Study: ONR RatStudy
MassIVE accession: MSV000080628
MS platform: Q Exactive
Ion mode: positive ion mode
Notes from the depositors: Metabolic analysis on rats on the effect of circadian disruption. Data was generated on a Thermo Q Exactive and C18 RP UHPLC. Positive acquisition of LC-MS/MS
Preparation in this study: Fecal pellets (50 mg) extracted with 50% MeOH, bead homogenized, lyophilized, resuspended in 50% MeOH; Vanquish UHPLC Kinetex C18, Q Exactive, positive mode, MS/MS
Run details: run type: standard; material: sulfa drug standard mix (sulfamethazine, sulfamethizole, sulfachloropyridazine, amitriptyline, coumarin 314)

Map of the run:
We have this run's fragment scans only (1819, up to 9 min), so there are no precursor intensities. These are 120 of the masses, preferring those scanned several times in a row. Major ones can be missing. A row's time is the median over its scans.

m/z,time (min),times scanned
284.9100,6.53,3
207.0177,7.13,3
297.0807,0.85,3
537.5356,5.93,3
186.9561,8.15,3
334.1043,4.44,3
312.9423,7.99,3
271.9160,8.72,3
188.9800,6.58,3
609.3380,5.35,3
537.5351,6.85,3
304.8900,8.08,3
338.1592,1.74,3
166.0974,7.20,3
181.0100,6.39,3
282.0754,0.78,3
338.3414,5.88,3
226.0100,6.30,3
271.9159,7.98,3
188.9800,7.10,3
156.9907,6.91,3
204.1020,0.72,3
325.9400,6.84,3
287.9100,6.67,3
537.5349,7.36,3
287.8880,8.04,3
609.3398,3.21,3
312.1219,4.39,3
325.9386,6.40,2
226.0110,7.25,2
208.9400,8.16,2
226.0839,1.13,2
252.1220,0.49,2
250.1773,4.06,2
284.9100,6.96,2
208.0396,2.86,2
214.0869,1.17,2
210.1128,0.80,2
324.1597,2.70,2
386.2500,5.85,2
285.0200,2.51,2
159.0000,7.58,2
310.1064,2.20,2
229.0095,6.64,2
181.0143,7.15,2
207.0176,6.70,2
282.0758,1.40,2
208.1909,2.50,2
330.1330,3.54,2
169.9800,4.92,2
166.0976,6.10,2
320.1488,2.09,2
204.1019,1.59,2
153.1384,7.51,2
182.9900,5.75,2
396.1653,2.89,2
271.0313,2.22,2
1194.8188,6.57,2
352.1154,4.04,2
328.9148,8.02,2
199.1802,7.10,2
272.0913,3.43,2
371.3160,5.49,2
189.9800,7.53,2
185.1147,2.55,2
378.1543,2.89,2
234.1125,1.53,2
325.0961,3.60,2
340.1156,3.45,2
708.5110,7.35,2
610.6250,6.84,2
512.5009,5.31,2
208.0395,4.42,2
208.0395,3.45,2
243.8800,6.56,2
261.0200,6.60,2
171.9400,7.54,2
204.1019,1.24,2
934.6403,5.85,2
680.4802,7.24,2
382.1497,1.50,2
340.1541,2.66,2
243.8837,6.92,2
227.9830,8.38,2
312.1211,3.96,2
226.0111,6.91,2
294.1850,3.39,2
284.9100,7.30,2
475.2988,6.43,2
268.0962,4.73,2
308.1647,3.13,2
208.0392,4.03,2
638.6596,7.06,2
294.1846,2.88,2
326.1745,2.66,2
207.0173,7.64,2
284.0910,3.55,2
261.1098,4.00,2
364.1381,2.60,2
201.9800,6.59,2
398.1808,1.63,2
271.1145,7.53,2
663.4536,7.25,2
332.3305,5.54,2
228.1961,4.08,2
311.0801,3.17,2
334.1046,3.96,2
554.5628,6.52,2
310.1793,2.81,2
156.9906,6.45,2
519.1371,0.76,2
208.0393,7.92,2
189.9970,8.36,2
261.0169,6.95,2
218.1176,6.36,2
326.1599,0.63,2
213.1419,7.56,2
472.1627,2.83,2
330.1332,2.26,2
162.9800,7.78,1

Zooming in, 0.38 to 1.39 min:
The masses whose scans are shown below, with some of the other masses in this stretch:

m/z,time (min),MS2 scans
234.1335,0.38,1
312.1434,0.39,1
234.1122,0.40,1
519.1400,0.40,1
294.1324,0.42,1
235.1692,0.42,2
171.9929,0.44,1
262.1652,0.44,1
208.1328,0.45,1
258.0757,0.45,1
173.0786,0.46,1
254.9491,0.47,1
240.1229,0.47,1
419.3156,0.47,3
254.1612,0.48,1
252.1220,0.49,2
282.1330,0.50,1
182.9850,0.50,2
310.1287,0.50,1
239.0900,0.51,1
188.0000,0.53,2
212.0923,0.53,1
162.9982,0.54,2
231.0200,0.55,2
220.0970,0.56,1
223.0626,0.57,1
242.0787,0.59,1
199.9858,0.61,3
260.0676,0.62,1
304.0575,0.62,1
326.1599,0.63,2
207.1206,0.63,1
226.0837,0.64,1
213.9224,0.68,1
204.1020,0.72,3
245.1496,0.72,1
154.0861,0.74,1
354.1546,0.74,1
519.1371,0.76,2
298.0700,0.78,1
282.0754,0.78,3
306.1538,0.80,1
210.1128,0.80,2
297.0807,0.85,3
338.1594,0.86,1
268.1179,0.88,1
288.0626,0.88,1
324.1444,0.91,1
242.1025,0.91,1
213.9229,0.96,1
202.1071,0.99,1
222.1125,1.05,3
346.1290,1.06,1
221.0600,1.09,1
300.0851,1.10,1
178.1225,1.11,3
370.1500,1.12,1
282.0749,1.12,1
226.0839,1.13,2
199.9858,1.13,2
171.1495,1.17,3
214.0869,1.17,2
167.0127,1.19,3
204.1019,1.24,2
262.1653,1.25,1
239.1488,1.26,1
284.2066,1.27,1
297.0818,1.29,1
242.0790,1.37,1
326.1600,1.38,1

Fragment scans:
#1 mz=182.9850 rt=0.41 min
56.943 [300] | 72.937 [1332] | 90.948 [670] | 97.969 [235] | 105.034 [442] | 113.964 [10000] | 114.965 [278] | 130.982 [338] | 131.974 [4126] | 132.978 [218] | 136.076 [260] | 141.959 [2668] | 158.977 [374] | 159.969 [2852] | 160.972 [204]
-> Reads as inorganic or metal-containing ion. (p = 0.80)

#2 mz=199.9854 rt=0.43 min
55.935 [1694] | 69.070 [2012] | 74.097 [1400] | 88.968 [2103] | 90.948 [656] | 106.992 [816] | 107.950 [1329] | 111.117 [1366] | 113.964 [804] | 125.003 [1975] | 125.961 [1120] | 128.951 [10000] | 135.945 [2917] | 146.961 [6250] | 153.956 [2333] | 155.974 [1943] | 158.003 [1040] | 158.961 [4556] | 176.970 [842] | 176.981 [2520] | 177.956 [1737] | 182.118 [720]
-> Reads as inorganic or metal-containing ion. (p = 0.80)

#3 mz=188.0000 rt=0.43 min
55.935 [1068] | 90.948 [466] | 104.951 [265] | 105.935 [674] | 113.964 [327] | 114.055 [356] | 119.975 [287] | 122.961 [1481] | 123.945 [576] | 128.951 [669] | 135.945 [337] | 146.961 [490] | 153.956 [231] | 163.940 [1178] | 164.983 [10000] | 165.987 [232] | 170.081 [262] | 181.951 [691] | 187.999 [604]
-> Reads as inorganic or metal-containing ion. (p = 0.80)

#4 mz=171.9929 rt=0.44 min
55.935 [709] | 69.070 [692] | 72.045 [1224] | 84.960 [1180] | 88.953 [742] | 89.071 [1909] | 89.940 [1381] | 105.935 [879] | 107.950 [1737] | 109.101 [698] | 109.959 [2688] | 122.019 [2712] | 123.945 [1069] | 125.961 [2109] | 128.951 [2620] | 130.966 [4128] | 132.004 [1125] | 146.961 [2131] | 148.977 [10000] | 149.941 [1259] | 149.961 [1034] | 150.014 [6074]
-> Reads as inorganic or metal-containing ion. A better scan would help confirm this. (p = 0.78)

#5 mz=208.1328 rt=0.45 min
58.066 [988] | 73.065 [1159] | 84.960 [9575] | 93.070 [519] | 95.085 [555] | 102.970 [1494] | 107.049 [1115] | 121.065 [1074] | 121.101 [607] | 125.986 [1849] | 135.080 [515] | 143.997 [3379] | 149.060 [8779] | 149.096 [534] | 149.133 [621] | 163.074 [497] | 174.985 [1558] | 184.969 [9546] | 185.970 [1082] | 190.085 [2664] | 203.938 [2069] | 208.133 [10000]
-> Tentative composition C12H18NO2+. The call may need more than this one scan. Much of the strong signal is not assigned to this ion.

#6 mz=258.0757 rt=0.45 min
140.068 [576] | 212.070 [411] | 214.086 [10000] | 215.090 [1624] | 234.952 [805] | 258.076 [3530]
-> Tentative composition C14H12NO4+. (p = 0.80)

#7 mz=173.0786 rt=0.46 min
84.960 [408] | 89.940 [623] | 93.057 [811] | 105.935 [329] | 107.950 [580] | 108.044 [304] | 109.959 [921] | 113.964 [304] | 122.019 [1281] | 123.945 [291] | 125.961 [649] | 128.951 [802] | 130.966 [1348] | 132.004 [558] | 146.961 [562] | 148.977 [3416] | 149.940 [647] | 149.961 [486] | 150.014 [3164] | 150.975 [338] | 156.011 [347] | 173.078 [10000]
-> Tentative composition C6H14NaO4+. The call may need more than this one scan.

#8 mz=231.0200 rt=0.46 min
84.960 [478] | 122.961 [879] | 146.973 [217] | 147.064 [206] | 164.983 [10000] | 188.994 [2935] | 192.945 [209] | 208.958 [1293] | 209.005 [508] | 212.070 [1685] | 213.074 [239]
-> Reads as inorganic or metal-containing ion. A better scan would help confirm this. (p = 0.78)

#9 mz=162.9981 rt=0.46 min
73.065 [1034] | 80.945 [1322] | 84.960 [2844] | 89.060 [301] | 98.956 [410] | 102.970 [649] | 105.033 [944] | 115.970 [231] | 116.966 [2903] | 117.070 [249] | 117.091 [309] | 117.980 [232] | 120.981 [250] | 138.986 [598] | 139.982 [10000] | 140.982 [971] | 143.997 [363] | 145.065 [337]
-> Reads as inorganic or metal-containing ion. (p = 0.80)

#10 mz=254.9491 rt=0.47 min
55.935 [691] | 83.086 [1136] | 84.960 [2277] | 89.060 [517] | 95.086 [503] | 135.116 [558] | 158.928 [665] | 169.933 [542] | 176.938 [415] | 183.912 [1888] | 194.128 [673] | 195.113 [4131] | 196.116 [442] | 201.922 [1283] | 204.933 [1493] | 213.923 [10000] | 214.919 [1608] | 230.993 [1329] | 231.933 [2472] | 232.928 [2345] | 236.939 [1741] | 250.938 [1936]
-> Reads as inorganic or metal-containing ion. (p = 0.80)

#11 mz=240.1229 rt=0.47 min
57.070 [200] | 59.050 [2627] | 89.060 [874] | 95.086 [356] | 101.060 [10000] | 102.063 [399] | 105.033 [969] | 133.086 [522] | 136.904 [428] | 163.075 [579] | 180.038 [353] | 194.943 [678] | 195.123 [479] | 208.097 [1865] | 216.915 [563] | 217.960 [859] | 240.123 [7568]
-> Tentative composition C12H18NO4+. The call may need more than this one scan. (p = 0.73)

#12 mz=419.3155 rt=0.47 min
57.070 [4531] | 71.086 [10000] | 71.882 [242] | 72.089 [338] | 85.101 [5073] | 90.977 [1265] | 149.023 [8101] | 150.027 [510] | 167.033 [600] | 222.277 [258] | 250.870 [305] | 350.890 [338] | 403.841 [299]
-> Likely formula C26H42O4 ([M+H]+, ion C26H43O4+). (p = 0.98) Class: Benzene and substituted derivatives.

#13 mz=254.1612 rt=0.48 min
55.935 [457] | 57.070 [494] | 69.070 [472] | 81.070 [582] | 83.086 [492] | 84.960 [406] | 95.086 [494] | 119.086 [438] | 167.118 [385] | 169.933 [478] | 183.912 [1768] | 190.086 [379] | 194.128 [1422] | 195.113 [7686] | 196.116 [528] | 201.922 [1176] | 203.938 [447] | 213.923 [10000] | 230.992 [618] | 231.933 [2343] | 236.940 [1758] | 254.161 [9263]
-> Tentative composition C11H20N5O2+.

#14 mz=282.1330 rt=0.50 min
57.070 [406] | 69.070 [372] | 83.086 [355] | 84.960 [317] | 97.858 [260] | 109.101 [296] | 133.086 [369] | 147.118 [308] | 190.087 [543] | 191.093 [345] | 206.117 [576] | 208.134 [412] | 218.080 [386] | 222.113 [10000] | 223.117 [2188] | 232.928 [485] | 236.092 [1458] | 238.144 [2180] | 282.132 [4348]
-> Likely formula C14H19NO5 ([M+H]+, ion C14H20NO5+). (p = 0.78).
Possible structures for C14H19NO5 [M+H]+ (probability): CCN(C)c1ccc(C(O)(C(=O)OC)C(=O)OC)cc1, p=27%; not listed, p=73%

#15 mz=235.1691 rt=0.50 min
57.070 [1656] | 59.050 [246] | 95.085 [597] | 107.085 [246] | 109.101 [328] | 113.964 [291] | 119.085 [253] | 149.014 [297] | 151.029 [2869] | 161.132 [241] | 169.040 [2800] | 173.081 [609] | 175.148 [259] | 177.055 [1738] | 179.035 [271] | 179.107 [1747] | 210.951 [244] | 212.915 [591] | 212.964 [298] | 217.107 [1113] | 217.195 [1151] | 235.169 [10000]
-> Likely formula C15H22O2 ([M+H]+, ion C15H23O2+).

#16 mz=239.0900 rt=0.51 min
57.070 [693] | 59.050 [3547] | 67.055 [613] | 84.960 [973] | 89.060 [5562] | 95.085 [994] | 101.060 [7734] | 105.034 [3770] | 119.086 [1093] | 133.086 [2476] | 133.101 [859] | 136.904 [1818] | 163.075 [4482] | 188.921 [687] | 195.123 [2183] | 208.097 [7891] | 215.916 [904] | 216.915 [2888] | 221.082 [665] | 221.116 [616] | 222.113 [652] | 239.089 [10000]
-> Tentative composition C10H16NaO5+. The call may need more than this one scan. (p = 0.60)

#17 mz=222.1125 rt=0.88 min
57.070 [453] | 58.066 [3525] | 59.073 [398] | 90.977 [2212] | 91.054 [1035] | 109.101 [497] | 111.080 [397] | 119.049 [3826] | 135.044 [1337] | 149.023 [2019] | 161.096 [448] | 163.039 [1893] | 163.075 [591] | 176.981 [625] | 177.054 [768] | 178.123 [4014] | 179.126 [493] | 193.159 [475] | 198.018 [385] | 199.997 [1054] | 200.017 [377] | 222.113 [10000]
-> The ion is C12H16NO3+. (p = 1.00).
Possible structures for C12H16NO3 [M]+ (probability): C[N+](C)(C)CC(=O)c1ccc(C(=O)O)cc1 (in silico), p=9%; C[N+](C)(C)C(C(=O)O)C(=O)c1ccccc1 (in silico), p=7%; not listed, p=84%

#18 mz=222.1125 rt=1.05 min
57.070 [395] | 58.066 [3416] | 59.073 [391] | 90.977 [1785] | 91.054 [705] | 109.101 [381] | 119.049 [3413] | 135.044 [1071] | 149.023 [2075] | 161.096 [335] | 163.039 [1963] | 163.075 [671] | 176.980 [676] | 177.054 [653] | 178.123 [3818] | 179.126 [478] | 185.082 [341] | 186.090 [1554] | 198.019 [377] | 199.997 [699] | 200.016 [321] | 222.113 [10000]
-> The ion is C12H16NO3+. (p = 1.00).
Possible structures for C12H16NO3 [M]+ (probability): C[N+](C)(C)CC(=O)c1ccc(C(=O)O)cc1 (in silico), p=9%; C[N+](C)(C)C(C(=O)O)C(=O)c1ccccc1 (in silico), p=7%; not listed, p=84%

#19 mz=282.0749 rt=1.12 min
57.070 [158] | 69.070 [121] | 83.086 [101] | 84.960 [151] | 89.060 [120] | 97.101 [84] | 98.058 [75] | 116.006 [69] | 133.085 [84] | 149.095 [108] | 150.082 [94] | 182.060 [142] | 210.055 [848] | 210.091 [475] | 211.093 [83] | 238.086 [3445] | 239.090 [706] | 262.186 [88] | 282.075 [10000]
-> Likely formula C16H11NO4 ([M+H]+, ion C16H12NO4+). (p = 0.80)

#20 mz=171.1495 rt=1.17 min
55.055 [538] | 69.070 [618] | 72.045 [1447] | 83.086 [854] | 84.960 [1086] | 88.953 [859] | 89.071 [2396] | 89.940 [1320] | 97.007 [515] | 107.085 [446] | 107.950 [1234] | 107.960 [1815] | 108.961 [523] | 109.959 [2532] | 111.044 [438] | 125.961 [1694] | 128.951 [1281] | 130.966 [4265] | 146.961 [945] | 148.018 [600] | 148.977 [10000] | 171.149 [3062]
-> Tentative composition C9H19N2O+. Much of the strong signal is not assigned to this ion.

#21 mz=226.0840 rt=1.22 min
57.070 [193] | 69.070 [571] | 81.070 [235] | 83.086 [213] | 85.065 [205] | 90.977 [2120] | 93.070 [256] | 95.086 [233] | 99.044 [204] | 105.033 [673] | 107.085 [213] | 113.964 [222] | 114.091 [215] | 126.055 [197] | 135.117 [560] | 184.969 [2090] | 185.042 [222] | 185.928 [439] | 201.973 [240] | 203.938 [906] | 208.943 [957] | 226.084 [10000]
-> Tentative composition C12H13NNaO2+. This ion alone may not settle the call.

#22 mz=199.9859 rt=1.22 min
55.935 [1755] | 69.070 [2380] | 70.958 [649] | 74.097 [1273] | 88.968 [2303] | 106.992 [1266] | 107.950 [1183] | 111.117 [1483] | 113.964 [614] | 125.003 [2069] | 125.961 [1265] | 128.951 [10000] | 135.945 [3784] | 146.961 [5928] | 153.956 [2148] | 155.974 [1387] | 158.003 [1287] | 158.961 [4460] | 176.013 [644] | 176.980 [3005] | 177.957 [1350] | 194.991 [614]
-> Reads as inorganic or metal-containing ion. (p = 0.80)

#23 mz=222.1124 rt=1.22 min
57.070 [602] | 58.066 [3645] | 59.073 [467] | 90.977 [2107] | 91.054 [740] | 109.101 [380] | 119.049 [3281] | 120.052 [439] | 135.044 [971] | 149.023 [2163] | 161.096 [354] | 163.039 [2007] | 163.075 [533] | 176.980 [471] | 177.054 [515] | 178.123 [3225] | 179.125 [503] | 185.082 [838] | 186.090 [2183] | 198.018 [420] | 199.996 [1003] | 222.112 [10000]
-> The ion is C12H16NO3+. (p = 1.00).
Possible structures for C12H16NO3 [M]+ (probability): C[N+](C)(C)CC(=O)c1ccc(C(=O)O)cc1 (in silico), p=9%; C[N+](C)(C)C(C(=O)O)C(=O)c1ccccc1 (in silico), p=7%; not listed, p=84%

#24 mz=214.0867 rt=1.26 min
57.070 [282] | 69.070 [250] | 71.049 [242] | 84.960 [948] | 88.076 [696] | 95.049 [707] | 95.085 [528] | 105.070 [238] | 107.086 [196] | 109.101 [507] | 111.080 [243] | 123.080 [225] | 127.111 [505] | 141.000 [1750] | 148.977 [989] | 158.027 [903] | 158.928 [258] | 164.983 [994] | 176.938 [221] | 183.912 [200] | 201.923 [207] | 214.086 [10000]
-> Small ions: 105.070 C8H9+, 88.076 C4H10NO+, 57.070 C4H9+.

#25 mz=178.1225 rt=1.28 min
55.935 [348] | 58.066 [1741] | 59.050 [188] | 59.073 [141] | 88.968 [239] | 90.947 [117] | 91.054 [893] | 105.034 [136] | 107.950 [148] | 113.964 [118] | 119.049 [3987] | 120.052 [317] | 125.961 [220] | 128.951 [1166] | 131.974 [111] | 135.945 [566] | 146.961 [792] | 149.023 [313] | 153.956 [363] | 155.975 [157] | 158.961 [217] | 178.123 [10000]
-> [M]+ of C11H16NO; a weak lead is trimethyl(phenacyl)azanium, C[N+](C)(C)CC(=O)c1ccccc1 or something close to it. (p = 0.51).
Possible structures for C11H16NO [M]+ (probability): trimethyl(phenacyl)azanium, C[N+](C)(C)CC(=O)c1ccccc1, p=37%; not listed, p=63%

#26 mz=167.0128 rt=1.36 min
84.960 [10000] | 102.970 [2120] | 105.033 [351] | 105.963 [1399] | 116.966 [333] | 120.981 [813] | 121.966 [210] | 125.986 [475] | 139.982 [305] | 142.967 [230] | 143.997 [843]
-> Reads as inorganic or metal-containing ion. (p = 0.80)

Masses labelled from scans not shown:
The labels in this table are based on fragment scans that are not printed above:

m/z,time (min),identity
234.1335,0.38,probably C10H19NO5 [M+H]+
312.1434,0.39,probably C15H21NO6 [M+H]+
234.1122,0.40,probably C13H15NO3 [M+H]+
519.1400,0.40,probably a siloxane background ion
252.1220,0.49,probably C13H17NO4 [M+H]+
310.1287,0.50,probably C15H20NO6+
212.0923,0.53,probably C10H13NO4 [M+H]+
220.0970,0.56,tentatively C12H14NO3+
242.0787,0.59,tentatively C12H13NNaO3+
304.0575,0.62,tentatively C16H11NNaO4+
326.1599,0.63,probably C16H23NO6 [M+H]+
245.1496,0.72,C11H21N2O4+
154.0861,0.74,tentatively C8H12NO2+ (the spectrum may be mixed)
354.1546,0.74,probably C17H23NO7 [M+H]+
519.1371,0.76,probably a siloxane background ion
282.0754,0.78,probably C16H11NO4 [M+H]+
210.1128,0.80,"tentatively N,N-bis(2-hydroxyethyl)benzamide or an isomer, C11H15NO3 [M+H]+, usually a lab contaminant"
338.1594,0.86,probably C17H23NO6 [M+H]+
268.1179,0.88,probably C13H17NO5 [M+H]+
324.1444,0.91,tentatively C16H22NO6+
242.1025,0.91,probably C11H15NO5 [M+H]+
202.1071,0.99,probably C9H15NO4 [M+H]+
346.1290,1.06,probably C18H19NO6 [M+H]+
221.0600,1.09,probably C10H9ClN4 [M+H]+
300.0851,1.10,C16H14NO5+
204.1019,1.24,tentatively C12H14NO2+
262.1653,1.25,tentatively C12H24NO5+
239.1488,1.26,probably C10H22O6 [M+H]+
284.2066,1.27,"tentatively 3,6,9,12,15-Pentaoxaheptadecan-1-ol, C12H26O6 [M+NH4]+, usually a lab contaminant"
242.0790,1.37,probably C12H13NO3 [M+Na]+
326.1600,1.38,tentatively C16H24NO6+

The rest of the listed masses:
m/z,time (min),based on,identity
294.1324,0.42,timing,probably [M+H-H2O]+ of the molecule that gives 312.1434 (C15H21NO6)
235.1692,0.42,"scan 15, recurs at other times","probably C15H22O2 [M+H]+ (perhaps background, or a peak's tail)"
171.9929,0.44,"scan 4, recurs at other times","probably an inorganic or metal-containing ion (perhaps background, or a peak's tail)"
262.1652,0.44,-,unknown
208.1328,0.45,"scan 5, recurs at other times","tentatively C12H18NO2+ (the spectrum may be mixed) (perhaps background, or a peak's tail)"
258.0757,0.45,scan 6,tentatively C14H12NO4+
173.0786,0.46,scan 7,tentatively C6H14NaO4+
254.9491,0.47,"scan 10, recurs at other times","probably an inorganic or metal-containing ion (perhaps background, or a peak's tail)"
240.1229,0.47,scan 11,tentatively C12H18NO4+
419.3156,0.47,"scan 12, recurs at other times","probably C26H42O4 [M+H]+ (perhaps background, or a peak's tail)"
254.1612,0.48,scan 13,tentatively C11H20N5O2+
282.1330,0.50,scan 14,probably C14H19NO5 [M+H]+
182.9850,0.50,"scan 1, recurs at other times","probably an inorganic or metal-containing ion (perhaps background, or a peak's tail)"
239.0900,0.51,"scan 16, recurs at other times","tentatively C10H16NaO5+ (perhaps background, or a peak's tail)"
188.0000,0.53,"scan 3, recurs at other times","probably an inorganic or metal-containing ion (perhaps background, or a peak's tail)"
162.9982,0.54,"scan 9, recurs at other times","probably an inorganic or metal-containing ion (perhaps background, or a peak's tail)"
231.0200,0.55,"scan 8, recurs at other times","probably an inorganic or metal-containing ion (perhaps background, or a peak's tail)"
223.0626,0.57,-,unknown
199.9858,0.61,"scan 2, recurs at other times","probably an inorganic or metal-containing ion (perhaps background, or a peak's tail)"
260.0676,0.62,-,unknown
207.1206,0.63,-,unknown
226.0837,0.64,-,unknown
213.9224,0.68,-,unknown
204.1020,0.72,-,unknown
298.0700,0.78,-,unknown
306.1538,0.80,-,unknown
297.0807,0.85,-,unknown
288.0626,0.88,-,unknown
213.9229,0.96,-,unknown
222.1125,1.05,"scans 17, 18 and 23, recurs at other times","C12H16NO3+ (perhaps background, or a peak's tail)"
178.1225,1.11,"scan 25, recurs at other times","tentatively trimethyl(phenacyl)azanium or an isomer, C11H16NO [M]+ (perhaps background, or a peak's tail)"
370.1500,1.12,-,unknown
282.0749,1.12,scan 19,probably C16H11NO4 [M+H]+
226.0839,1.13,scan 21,tentatively C12H13NNaO2+
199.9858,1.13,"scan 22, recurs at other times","probably an inorganic or metal-containing ion (perhaps background, or a peak's tail)"
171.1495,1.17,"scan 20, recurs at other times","tentatively C9H19N2O+ (the spectrum may be mixed) (perhaps background, or a peak's tail)"
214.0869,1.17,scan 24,unknown
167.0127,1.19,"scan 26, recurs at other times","probably an inorganic or metal-containing ion (perhaps background, or a peak's tail)"
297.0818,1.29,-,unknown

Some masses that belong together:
- At 0.39 min, 2 masses probably come from one molecule, C15H21NO6: 312.1434 [M+H]+ and 294.1324 [M+H-H2O]+.